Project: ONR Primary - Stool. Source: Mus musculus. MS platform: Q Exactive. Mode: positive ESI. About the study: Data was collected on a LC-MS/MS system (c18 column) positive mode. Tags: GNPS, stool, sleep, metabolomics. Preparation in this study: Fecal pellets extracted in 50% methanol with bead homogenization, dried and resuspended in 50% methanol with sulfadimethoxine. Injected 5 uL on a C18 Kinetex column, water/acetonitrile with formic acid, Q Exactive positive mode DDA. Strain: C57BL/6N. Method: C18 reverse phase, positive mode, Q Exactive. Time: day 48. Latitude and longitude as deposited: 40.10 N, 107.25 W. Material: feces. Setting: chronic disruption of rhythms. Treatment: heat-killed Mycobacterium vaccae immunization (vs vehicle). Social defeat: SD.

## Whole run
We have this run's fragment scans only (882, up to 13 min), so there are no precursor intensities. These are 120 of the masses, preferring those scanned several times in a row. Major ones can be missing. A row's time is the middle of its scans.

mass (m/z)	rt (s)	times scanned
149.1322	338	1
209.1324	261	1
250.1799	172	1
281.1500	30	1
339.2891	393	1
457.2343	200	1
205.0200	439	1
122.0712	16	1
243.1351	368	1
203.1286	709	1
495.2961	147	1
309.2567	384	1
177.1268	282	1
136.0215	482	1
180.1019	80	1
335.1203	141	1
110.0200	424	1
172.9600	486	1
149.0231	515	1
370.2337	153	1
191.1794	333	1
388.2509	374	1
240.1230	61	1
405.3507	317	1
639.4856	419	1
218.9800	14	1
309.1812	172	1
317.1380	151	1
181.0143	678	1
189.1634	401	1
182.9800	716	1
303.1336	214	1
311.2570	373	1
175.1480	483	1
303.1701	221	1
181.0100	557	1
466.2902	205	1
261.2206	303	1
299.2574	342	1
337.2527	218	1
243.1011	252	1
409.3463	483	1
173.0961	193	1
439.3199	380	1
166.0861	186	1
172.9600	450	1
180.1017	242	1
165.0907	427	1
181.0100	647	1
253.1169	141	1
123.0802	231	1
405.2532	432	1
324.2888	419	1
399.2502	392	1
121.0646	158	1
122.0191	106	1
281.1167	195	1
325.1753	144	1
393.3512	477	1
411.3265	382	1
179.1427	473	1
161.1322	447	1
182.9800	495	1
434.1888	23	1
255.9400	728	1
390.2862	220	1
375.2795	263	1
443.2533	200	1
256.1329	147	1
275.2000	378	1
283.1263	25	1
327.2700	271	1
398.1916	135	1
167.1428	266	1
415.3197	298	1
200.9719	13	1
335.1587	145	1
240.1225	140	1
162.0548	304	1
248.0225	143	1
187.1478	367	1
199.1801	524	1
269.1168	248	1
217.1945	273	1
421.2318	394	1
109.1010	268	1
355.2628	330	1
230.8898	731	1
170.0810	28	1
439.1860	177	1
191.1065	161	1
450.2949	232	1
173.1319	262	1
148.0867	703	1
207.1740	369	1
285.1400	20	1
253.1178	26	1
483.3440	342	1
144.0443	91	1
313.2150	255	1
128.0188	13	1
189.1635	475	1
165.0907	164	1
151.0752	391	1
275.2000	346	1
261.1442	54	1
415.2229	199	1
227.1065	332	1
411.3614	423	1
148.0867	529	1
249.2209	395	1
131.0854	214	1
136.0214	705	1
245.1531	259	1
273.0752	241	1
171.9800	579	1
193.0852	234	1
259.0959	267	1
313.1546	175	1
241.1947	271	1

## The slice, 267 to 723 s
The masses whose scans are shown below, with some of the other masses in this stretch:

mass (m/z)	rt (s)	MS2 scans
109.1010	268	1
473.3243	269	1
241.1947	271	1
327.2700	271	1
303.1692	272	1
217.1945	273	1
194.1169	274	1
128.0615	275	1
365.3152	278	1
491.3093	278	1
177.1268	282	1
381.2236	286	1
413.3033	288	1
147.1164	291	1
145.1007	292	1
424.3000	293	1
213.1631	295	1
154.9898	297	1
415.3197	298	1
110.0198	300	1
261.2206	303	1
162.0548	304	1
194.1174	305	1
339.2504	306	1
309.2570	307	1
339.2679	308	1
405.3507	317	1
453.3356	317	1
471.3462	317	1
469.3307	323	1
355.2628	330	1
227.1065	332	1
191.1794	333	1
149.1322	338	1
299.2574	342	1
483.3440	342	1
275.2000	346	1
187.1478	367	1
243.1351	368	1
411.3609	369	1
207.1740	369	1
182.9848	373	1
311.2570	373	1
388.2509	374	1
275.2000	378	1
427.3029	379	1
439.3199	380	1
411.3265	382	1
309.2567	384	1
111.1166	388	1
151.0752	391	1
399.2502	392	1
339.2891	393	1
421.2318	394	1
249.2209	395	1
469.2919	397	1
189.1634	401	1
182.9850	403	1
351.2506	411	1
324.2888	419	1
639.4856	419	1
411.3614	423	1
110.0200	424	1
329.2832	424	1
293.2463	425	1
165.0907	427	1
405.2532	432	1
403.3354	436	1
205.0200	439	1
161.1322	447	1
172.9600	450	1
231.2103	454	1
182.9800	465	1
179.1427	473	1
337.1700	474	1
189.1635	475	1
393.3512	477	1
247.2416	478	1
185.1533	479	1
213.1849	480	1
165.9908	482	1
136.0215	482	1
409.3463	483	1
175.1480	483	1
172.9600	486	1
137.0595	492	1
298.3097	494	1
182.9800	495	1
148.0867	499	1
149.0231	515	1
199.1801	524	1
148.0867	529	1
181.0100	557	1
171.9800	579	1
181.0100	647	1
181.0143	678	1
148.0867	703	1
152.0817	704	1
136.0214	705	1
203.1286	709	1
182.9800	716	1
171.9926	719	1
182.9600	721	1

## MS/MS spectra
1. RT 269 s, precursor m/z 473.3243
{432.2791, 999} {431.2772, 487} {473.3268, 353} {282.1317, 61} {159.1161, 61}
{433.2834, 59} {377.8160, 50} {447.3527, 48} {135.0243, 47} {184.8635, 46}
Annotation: Mass differences fit C3H6 to 431.2772. Best ion formula, uncertain: C27H46NaO5+. Much of the strong signal is not assigned to this ion.

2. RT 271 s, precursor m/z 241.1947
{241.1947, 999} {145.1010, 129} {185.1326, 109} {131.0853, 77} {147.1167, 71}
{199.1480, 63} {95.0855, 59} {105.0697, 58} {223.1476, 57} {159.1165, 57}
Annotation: Mass differences fit C3H6 to 199.1480, C4H8 to 185.1326. Likely formula C18H28O2 ([M+H-2H2O]+, ion C18H25+). (p = 0.81).
Candidates, with the chance of each:
19 norandrosterone, CC12CCC3C4CCC(O)CC4CCC3C1CCC2=O as [M+H-2H2O]+ 0.26
CC1=C2CCC3C4=C(CCC3C2CC1)CC(O)CC4 as [M+H-H2O]+ 0.08
CC12CCC3C4=C(CCCC4)CCC3C1CCC2=O as [M+H-H2O]+ 0.03
not listed 0.63

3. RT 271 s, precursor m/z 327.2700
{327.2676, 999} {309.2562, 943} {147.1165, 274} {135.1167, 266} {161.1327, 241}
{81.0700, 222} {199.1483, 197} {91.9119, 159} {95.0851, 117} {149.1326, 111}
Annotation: By mass alone: 161.1327 C12H17+, 149.1326 C11H17+, 135.1167 C10H15+, 95.0851 C7H11+, 81.0700 C6H9+. No formula scored well. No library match.

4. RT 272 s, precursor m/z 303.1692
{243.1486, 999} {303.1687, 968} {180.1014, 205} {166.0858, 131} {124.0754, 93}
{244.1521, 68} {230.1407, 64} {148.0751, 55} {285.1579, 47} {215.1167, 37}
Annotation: Mass differences fit C2H4O2 to 243.1486. [M+H]+ of C17H22N2O3; a weak lead is CCC1=C(C)C(=O)NC1=Cc1[nH]c(C)c(CCC(=O)O)c1C or something close to it. (p = 0.52). Class: Tetrapyrroles and derivatives.
Candidates for C17H22N2O3 [M+H]+, with the chance of each:
CCC1=C(C)C(=O)NC1=Cc1[nH]c(C)c(CCC(=O)O)c1C 0.29
CCC1=C(CC)C(=Cc2[nH]cc(CCC(=O)O)c2C)NC1=O 0.05
CCC1=C(C)C(=O)NC1=Cc1cc(C)c(CCCC(=O)O)[nH]1 0.04
not listed 0.62

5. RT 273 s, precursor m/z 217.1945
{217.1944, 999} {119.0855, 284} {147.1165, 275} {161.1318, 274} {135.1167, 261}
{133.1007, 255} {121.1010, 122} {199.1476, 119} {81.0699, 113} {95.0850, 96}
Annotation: Mass differences fit C4H8 to 161.1318. The ion is C16H25+. A better scan would help confirm this. (p = 0.95)

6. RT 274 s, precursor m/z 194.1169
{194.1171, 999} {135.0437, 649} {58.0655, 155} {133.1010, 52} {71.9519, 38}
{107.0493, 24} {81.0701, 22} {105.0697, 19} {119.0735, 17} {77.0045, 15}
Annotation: Mass differences fit C3H9N to 135.0437. [M]+ of C11H16NO2; best candidate, uncertain: (4-carboxyphenyl)methyl-trimethylazanium, C[N+](C)(C)Cc1ccc(C(=O)O)cc1. (p = 0.57).
Candidates for C11H16NO2 [M]+, with the chance of each:
(4-carboxyphenyl)methyl-trimethylazanium, C[N+](C)(C)Cc1ccc(C(=O)O)cc1 0.57
(3-carboxyphenyl)methyl-trimethylazanium, C[N+](C)(C)Cc1cccc(C(=O)O)c1 0.06
not listed 0.37

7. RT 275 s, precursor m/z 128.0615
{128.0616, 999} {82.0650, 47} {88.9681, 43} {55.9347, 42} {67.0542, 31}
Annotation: Likely inorganic or metal-containing ion. A better scan would help confirm this. (p = 0.72)

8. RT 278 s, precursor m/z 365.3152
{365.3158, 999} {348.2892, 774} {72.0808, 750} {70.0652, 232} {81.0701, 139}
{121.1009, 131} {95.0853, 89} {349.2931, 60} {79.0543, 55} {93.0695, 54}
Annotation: Mass differences fit NH3 to 348.2892. A weak lead: FA 18:3;O amide of putrescine, C22H40N2O2, [M+H]+. (p = 0.84)

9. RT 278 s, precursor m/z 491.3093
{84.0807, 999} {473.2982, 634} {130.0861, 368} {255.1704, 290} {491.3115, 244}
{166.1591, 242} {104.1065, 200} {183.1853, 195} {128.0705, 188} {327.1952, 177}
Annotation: Mass differences fit H2O to 473.2982. Best ion formula, uncertain: C27H43N2O6+. (p = 0.77)

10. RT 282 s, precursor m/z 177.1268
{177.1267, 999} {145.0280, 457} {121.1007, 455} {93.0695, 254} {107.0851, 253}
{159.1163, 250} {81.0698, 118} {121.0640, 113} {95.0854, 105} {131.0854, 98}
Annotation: Mass differences fit H2O to 159.1163, C2H6O to 131.0854, C4H8 to 121.0640. Best ion formula, uncertain: C12H17O+. A better scan would help confirm this. (p = 0.72)

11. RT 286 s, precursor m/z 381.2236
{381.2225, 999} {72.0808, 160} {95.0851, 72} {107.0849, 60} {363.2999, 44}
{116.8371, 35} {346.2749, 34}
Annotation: By mass alone: 107.0849 C8H11+, 95.0851 C7H11+, 72.0808 C4H10N+. No formula scored well. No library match.

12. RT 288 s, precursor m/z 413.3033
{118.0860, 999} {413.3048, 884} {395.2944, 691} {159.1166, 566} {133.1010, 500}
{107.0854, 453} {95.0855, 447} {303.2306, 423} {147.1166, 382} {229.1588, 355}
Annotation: Mass differences fit H2O to 395.2944. The ion is C27H41O3+. (p = 0.92). Class: Steroids and steroid derivatives.
Candidates for C27H40O3 [M+H]+, with the chance of each:
Calcipotriol, C=C1C(=CC=C2CCCC3(C)C2CCC3C(C)C=CC(O)C2CC2)CC(O)CC1O 0.10
not listed 0.90

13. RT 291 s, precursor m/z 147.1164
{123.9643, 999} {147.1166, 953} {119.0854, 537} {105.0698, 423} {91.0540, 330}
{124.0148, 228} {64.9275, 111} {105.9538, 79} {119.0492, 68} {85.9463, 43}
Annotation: Mass differences fit C2H4 to 119.0854, C3H6 to 105.0698, C4H8 to 91.0540. Best ion formula, uncertain: C11H15+.

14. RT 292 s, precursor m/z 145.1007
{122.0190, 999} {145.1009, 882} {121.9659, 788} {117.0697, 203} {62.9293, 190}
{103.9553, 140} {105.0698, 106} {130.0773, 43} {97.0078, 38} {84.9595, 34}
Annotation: Mass differences fit C2H4 to 117.0697. The ion is C11H13+. A better scan would help confirm this. Much of the strong signal is not assigned to this ion.

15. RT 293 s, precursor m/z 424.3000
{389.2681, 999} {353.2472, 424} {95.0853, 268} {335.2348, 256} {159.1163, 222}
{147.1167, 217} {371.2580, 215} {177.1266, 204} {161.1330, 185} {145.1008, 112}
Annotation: By mass alone: 161.1330 C12H17+, 159.1163 C12H15+, 147.1167 C11H15+, 145.1008 C11H13+, 95.0853 C7H11+. No formula scored well. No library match.

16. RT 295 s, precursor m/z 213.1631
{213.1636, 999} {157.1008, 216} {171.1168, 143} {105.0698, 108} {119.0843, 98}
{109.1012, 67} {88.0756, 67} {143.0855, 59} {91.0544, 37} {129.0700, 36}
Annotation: Mass differences fit C3H6 to 171.1168, C4H8 to 157.1008. By mass alone: 171.1168 C13H15+, 157.1008 C12H13+, 143.0855 C11H11+, 109.1012 C8H13+, 105.0698 C8H9+. No formula scored well. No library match.

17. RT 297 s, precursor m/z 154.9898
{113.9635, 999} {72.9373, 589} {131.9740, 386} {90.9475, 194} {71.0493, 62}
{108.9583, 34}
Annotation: Likely inorganic or metal-containing ion. (p = 0.80)

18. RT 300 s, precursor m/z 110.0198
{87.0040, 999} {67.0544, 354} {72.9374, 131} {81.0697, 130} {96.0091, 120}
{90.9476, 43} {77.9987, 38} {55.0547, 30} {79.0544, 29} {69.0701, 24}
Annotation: Likely inorganic or metal-containing ion. A better scan would help confirm this. (p = 0.90)

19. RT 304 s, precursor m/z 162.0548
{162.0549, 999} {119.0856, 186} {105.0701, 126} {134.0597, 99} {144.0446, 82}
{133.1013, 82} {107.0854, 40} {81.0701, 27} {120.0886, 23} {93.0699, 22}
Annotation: Mass differences fit H2O to 144.0446, CO to 134.0597. Likely formula C9H7NO2 ([M+H]+, ion C9H8NO2+).

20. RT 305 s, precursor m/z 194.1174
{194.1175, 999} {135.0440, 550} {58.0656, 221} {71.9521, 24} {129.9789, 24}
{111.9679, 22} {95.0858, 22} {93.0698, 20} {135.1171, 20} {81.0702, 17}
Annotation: Mass differences fit C3H9N to 135.0440. [M]+ of C11H16NO2; best candidate, uncertain: (4-carboxyphenyl)methyl-trimethylazanium, C[N+](C)(C)Cc1ccc(C(=O)O)cc1. (p = 0.57).
Candidates for C11H16NO2 [M]+, with the chance of each:
(4-carboxyphenyl)methyl-trimethylazanium, C[N+](C)(C)Cc1ccc(C(=O)O)cc1 0.57
(3-carboxyphenyl)methyl-trimethylazanium, C[N+](C)(C)Cc1cccc(C(=O)O)c1 0.06
not listed 0.37

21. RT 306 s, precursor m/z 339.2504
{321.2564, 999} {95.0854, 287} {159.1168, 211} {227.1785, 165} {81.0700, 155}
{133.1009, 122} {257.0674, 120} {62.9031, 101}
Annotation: By mass alone: 133.1009 C10H13+, 95.0854 C7H11+, 81.0700 C6H9+. No formula scored well. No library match.

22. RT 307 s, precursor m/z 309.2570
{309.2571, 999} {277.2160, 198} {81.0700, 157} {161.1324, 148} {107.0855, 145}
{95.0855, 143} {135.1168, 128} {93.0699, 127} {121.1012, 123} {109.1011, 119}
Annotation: Best ion formula, uncertain: C23H33+. A better scan would help confirm this. (p = 0.78)

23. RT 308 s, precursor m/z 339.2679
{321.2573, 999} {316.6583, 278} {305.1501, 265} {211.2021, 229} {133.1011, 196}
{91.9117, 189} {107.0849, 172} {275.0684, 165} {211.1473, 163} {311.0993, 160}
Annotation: Mass differences fit H2O to 321.2573. The ion is C24H35O+. A better scan would help confirm this.

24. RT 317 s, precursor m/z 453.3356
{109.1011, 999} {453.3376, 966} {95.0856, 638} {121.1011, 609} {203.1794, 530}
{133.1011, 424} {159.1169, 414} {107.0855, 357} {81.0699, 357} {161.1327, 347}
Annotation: The ion is C30H45O3+. (p = 1.00)

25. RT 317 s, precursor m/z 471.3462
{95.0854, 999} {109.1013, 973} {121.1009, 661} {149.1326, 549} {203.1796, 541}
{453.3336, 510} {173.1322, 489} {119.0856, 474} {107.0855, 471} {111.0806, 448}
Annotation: The ion is C30H47O4+. (p = 0.96)

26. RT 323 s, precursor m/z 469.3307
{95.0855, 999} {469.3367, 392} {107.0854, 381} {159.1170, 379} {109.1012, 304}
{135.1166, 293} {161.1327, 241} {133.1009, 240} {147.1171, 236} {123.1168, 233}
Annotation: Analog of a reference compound (CC(=CCCC(C)C1CCC2(C)C3=CCC4C(C)(C)C(=O)CCC4(C)C3CCC12C)C(=O)O); mass difference +13.9793, +O -H2. (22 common, 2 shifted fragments) Ion C30H45O4+, neutral C30H44O4. The formula is firmer than the structure.

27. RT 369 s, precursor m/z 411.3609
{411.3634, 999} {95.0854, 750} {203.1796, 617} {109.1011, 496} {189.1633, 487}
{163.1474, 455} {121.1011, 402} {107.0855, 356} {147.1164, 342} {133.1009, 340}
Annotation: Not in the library, but it fragments like 17(21)-Hopen-6-one (CC(C)C1=C2CCC3(C)C(CCC4C5(C)CCCC(C)(C)C5C(=O)CC43C)C2(C)CC1) offset by -14.0157 = -CH2. (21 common, 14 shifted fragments) Ion C29H47O+, neutral C29H46O. Most simply one CH2 fewer (demethylated form or lower homolog), position undetermined. The formula is firmer than the structure.

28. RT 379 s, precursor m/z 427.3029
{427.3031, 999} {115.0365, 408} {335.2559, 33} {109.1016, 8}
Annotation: Likely formula C22H44O6 ([M+Na]+, ion C22H44NaO6+). (p = 0.96)

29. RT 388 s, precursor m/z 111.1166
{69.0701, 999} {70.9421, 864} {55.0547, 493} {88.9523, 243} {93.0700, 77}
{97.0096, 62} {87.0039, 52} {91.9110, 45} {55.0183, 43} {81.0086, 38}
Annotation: The ion is C8H15+. (p = 1.00)

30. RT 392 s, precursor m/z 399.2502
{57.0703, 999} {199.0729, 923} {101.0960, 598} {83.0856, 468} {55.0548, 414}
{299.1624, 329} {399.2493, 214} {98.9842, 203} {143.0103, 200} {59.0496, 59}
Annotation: The ion is C18H40O7P+. (p = 1.00) Class: Organic phosphoric acids and derivatives.

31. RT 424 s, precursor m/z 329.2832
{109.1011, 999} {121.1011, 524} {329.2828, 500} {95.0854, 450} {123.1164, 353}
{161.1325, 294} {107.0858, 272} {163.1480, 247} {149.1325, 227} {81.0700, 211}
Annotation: The ion is C23H37O+. (p = 0.92)

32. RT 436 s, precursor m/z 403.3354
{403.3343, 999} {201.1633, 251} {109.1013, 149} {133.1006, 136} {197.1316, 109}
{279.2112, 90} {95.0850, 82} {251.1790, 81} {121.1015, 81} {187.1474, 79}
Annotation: Best ion formula, uncertain: C30H43+. (p = 0.67)

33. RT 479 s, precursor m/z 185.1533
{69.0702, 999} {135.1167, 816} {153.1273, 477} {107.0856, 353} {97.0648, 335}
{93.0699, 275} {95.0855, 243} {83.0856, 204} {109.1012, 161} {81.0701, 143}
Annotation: The ion is C11H21O2+. (p = 1.00)

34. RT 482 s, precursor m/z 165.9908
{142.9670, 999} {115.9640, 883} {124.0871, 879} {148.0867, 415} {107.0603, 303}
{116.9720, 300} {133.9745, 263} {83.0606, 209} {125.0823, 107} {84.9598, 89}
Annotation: No formula scored well. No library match.

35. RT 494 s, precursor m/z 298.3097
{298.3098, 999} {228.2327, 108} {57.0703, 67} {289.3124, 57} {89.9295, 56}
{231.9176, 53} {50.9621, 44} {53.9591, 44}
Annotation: The ion is C19H40NO+.

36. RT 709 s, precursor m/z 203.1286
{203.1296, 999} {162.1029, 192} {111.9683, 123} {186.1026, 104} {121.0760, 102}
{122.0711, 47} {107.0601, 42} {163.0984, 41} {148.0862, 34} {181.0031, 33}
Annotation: The ion is C11H15N4+. (p = 1.00)

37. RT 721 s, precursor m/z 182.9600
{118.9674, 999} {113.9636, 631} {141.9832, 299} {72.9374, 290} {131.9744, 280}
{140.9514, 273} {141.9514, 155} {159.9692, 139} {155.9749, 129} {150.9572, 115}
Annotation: Likely inorganic or metal-containing ion. (p = 0.80)

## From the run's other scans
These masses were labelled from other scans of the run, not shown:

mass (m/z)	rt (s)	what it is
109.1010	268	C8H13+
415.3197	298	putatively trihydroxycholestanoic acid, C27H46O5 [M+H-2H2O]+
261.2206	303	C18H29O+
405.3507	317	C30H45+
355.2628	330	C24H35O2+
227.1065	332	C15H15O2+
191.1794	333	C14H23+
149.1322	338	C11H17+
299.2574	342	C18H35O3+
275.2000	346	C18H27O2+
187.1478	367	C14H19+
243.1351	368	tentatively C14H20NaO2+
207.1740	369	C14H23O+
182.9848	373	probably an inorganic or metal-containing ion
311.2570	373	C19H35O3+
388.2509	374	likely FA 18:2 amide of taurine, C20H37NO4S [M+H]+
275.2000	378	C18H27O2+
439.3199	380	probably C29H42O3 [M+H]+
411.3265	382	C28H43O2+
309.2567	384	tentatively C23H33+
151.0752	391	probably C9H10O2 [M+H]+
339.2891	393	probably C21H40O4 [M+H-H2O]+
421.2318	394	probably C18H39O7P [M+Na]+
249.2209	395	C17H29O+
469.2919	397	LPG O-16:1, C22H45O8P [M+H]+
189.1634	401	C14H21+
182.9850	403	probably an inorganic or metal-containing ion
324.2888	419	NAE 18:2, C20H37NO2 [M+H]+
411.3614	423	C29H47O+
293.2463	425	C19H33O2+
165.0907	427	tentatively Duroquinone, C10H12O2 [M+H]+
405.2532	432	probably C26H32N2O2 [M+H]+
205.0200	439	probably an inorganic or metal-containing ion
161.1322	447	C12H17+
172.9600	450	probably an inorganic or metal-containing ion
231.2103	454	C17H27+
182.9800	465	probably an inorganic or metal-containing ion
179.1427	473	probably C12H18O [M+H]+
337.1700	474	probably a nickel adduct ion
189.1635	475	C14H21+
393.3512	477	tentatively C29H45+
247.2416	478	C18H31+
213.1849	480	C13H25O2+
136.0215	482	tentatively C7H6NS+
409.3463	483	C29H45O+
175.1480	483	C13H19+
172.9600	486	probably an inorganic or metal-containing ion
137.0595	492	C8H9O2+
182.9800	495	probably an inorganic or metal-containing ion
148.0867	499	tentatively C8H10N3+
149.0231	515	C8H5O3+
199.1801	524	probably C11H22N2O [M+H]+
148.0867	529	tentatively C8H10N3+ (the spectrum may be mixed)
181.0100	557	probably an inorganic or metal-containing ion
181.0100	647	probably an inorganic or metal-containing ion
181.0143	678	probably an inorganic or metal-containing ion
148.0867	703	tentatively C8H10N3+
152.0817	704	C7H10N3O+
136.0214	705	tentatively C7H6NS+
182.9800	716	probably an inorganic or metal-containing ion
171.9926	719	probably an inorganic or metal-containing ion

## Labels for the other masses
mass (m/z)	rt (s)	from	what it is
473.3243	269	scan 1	tentatively C27H46NaO5+ (the spectrum may be mixed)
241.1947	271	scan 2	probably C18H28O2 [M+H-2H2O]+
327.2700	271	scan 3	no label
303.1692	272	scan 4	tentatively CCC1=C(C)C(=O)NC1=Cc1[nH]c(C)c(CCC(=O)O)c1C or an isomer, C17H22N2O3 [M+H]+
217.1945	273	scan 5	probably C16H25+
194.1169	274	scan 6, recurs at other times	tentatively (4-carboxyphenyl)methyl-trimethylazanium, C11H16NO2 [M]+, usually a lab contaminant (perhaps background, or a peak's tail)
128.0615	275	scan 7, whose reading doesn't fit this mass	no label
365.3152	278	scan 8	tentatively FA 18:3;O amide of putrescine, C22H40N2O2 [M+H]+
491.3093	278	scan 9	tentatively C27H43N2O6+
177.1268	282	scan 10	tentatively C12H17O+
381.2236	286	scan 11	no label
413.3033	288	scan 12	C27H41O3+
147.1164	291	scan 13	tentatively C11H15+
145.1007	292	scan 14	probably C11H13+ (the spectrum may be mixed)
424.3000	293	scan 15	no label
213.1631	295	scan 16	no label
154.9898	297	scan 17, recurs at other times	probably an inorganic or metal-containing ion (perhaps background, or a peak's tail)
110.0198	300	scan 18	probably an inorganic or metal-containing ion
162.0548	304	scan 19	probably C9H7NO2 [M+H]+
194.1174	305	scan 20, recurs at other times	tentatively (4-carboxyphenyl)methyl-trimethylazanium, C11H16NO2 [M]+, usually a lab contaminant (perhaps background, or a peak's tail)
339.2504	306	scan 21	no label
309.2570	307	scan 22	tentatively C23H33+
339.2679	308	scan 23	probably C24H35O+
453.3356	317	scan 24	C30H45O3+
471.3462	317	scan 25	C30H47O4+
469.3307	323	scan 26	C30H45O4+
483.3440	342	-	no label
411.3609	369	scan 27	C29H47O+
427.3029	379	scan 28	probably C22H44O6 [M+Na]+
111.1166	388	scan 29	C8H15+
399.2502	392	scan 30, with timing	probably [M+H]+ of the molecule that gives 421.2318 (C18H39O7P)
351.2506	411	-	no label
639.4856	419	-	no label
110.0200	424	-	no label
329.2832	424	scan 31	C23H37O+
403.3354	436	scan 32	tentatively C30H43+
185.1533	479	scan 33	C11H21O2+
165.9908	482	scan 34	no label
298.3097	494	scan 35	probably C19H40NO+
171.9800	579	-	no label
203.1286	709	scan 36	C11H15N4+
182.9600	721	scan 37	probably an inorganic or metal-containing ion

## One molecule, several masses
- At 394 s, 2 masses probably come from one molecule, C18H39O7P: 421.2318 [M+Na]+ and 399.2502 [M+H]+.